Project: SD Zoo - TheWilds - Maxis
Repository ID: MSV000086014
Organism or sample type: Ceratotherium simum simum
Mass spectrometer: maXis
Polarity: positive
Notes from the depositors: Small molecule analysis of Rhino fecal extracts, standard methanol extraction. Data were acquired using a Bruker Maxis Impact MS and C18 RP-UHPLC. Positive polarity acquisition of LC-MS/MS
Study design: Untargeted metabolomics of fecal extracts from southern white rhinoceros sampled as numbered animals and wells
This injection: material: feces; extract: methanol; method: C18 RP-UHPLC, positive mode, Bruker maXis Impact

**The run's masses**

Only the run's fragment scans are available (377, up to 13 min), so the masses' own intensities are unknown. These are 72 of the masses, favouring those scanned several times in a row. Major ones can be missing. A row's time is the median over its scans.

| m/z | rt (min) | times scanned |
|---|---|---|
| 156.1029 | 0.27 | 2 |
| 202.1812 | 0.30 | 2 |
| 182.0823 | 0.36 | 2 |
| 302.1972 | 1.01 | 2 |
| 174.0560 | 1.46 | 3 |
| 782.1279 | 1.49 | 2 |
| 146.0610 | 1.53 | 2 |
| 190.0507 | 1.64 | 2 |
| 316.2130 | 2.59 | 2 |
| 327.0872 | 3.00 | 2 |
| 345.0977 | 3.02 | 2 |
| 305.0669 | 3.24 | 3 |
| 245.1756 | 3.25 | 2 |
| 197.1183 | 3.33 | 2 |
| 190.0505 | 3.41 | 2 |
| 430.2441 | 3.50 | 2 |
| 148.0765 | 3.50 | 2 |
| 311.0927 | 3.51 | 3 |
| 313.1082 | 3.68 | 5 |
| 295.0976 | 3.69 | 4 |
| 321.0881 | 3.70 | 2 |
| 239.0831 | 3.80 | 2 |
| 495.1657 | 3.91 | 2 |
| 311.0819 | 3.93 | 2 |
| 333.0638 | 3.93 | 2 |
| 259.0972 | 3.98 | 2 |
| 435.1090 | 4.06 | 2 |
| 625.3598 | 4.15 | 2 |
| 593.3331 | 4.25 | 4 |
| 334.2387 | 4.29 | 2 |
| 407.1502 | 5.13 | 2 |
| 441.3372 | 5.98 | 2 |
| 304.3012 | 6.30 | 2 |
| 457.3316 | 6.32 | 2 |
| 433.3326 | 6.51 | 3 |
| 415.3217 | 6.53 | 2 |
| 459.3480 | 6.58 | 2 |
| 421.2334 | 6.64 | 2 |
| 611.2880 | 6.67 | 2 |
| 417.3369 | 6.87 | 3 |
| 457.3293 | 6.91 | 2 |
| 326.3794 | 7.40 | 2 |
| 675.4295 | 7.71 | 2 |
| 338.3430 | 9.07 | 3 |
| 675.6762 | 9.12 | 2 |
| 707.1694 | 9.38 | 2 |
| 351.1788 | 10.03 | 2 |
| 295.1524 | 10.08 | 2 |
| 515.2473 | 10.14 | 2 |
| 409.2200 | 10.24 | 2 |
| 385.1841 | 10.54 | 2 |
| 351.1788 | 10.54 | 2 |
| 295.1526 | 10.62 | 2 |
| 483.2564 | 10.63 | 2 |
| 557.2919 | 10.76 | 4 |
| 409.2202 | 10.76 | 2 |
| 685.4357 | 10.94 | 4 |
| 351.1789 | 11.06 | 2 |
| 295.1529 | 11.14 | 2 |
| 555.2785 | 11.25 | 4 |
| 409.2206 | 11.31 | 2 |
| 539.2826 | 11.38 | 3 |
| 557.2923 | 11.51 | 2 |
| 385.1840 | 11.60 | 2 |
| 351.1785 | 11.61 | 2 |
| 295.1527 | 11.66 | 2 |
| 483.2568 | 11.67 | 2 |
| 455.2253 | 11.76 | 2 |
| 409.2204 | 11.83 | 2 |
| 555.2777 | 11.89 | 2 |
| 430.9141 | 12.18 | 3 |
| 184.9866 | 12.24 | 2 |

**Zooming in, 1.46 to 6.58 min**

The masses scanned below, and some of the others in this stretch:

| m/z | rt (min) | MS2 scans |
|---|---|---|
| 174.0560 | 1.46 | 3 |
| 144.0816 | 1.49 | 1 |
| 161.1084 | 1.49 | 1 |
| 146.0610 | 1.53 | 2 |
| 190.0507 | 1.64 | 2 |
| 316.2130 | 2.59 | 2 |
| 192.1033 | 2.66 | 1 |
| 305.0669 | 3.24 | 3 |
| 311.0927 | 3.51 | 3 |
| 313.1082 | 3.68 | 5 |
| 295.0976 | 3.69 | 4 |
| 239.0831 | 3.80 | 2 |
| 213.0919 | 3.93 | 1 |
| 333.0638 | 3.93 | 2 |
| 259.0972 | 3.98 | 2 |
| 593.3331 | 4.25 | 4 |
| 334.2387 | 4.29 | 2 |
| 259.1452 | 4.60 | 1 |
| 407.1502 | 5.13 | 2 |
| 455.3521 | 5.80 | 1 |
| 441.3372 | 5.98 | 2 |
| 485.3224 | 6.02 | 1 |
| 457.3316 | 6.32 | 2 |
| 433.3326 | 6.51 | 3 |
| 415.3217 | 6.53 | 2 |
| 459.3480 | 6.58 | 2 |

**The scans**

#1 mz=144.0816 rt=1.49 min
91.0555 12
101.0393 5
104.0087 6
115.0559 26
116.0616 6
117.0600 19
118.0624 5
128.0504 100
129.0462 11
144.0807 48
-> Ion formula C10H10N+; adduct and structure open.
Peaks: 144.0807 C10H10N+ precursor; 128.0504 C9H6N+ loss of CH4; 115.0559 C9H7+ loss of CH3N; 101.0393 C8H5+ loss of C2H5N; 91.0555 C7H7+ loss of C3H3N

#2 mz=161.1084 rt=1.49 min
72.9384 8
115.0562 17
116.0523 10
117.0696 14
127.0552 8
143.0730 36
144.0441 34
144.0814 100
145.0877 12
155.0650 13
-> [M+H]+ of C10H12N2, probably Tryptamine, NCCc1c[nH]c2ccccc12. Class: Indoles and derivatives.
Ranked candidates for C10H12N2 [M+H]+: Tryptamine, NCCc1c[nH]c2ccccc12: 81%; something else: 19%
Peaks: 144.0814 C10H10N+ loss of NH3; 117.0696 C9H9+ loss of CH4N2; 115.0562 C9H7+ loss of CH6N2

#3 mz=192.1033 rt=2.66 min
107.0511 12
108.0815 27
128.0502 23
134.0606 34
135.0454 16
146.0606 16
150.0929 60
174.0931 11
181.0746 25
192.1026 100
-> Ion formula C11H14NO2+; adduct and structure open.
Peaks: 192.1026 C11H14NO2+ precursor; 174.0931 C11H12NO+ loss of H2O; 150.0929 C9H12NO+ loss of C2H2O; 146.0606 C9H8NO+ loss of C2H6O; 135.0454 C8H7O2+ loss of C3H7N; 134.0606 C8H8NO+ loss of C3H6O; 128.0502 C9H6N+; 108.0815 C7H10N+ loss of C4H4O2; 107.0511 C7H7O+ loss of C4H7NO

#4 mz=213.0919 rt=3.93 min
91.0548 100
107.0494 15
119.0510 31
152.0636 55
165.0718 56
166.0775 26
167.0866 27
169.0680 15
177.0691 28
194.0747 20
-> C14H13O2+; most likely C14H12O2 as [M+H]+. No structure assigned.
Ranked candidates for C14H12O2 [M+H]+: 3-[(E)-2-(4-hydroxyphenyl)ethenyl]phenol, Oc1ccc(C=Cc2cccc(O)c2)cc1: 8%; stilbene-4,4'-diol, Oc1ccc(C=Cc2ccc(O)cc2)cc1: 7%; something else: 85%
Peaks: 167.0866 C13H11+ loss of CH2O2; 165.0718 C13H9+ loss of CH4O2; 119.0510 C8H7O+ loss of C6H6O; 107.0494 C7H7O+; 91.0548 C7H7+

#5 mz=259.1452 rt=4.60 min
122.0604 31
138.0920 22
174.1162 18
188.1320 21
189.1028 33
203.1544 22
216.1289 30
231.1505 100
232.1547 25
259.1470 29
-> Tentative composition C15H19N2O2+.
Peaks: 259.1470 C15H19N2O2+ precursor; 231.1505 C14H19N2O+ loss of CO; 203.1544 C13H19N2+ loss of C2O2; 189.1028 C11H13N2O+ loss of C4H6O; 138.0920 C8H12NO+; 122.0604 C7H8NO+

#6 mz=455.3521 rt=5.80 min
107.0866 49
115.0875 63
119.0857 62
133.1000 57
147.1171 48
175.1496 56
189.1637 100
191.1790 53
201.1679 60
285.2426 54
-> Ion formula C30H47O3+; adduct and structure open. Class: Prenol lipids.
Ranked candidates: Maslinic acid, CC1(C)CCC2(C(=O)O)CCC3(C)C(=CCC4C5(C)CC(O)C(O)C(C)(C)C5CCC43C)C2C1 as [M+H-H2O]+: 20%; Corosolic acid, CC1CCC2(C(=O)O)CCC3(C)C(=CCC4C5(C)CC(O)C(O)C(C)(C)C5CCC43C)C2C1C as [M+H-H2O]+: 13%; 3-Hydroxy-11-ursen-28,13-olide, CC1CCC23CCC4(C)C5(C)CCC6C(C)(C)C(O)CCC6(C)C5C=CC4(OC2=O)C3C1C as [M+H]+: 5%; Echinocystic acid, CC1(C)CCC2(C(=O)O)C(O)CC3(C)C(=CCC4C5(C)CCC(O)C(C)(C)C5CCC43C)C2C1 as [M+H-H2O]+: 4%; Micromeric acid, C=C1CCC2(C(=O)O)CCC3(C)C(=CCC4C5(C)CCC(O)C(C)(C)C5CCC43C)C2C1C as [M+H]+: 3%; something else: 55%
Peaks: 285.2426 C17H33O3+; 189.1637 C14H21+; 175.1496 C13H19+; 147.1171 C11H15+; 119.0857 C9H11+; 107.0866 C8H11+

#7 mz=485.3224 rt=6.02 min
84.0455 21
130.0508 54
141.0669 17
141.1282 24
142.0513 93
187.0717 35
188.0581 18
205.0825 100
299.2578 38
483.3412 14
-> C25H45N2O7+; most likely C25H44N2O7 as [M+H]+. No structure assigned. Class: Carboxylic acids and derivatives.
Peaks: 299.2578 C18H35O3+; 205.0825 C7H13N2O5+; 188.0581 C7H10NO5+; 187.0717 C7H11N2O4+; 142.0513 C6H8NO3+; 141.1282 C9H17O+; 141.0669 C6H9N2O2+; 130.0508 C5H8NO3+; 84.0455 C4H6NO+

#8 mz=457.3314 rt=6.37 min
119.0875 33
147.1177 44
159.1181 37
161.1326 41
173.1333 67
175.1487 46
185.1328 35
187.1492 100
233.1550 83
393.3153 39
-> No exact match. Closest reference: Platanic acid, CC(=O)C1CCC2(C(=O)O)CCC3(C)C(CCC4C5(C)CCC(O)C(C)(C)C5CCC43C)C12 ([M+H]+ 459.3469), shifted by -2.0157 (-H2). Likely C29H44O4, observed as [M+H]+. The link is tentative.
Peaks: 393.3153 C28H41O+ loss of CH2O2 + H2O; 233.1550 C15H21O2+; 187.1492 C14H19+; 185.1328 C14H17+; 175.1487 C13H19+; 173.1333 C13H17+; 161.1326 C12H17+; 159.1181 C12H15+; 147.1177 C11H15+; 119.0875 C9H11+

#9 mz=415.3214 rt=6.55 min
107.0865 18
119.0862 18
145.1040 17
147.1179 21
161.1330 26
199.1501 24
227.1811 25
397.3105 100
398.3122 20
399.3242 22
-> C27H46O5, seen as [M+H-2H2O]+. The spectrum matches trihydroxycholestanoic acid, CC(CCCC(C)C1CCC2C3C(O)CC4CC(O)CCC4(C)C3CC(O)C12C)C(=O)O (MSI level 2). Compound class: Lipids and lipid-like molecules > Steroids and steroid derivatives.
Peaks: 397.3105 C27H41O2+ loss of H2O; 227.1811 C17H23+; 199.1501 C15H19+; 161.1330 C12H17+; 147.1179 C11H15+; 119.0862 C9H11+; 107.0865 C8H11+

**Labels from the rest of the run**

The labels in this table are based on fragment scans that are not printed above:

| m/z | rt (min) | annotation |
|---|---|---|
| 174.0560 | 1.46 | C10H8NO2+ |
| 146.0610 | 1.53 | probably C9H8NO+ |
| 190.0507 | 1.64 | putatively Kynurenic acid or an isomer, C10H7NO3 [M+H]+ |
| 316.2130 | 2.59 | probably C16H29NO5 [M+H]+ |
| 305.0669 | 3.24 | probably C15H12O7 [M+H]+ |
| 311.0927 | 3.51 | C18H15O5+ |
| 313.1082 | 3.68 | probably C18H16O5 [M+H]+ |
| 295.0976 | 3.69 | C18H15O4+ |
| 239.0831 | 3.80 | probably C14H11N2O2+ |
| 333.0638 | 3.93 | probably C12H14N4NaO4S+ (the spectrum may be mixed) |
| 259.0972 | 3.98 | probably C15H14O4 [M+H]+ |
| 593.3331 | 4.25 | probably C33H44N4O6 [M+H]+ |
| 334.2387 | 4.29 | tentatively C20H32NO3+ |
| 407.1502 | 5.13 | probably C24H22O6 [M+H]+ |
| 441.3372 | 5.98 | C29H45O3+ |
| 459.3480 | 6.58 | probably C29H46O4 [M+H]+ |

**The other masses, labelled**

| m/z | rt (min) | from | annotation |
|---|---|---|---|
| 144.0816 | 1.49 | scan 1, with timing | probably [M+H-NH3]+ of the molecule that gives 161.1084 (likely Tryptamine) |
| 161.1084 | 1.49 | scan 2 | likely Tryptamine, C10H12N2 [M+H]+ |
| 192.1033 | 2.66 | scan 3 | C11H14NO2+ |
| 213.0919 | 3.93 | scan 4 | probably C14H12O2 [M+H]+ |
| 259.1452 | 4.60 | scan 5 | tentatively C15H19N2O2+ |
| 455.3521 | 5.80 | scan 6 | C30H47O3+ |
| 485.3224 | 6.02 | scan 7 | probably C25H44N2O7 [M+H]+ |
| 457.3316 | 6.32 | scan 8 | probably C29H44O4 [M+H]+ |
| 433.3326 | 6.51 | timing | probably [M+H-H2O]+ of the molecule that gives 415.3217 (putatively trihydroxycholestanoic acid) |
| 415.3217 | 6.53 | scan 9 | putatively trihydroxycholestanoic acid, C27H46O5 [M+H-2H2O]+ |

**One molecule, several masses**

- At 1.49 min, 2 masses probably come from one molecule, likely Tryptamine (C10H12N2): 161.1084 [M+H]+ and 144.0816 [M+H-NH3]+.
- At 6.53 min, 2 masses probably come from one molecule, putatively trihydroxycholestanoic acid (C27H46O5): 415.3217 [M+H-2H2O]+ and 433.3326 [M+H-H2O]+.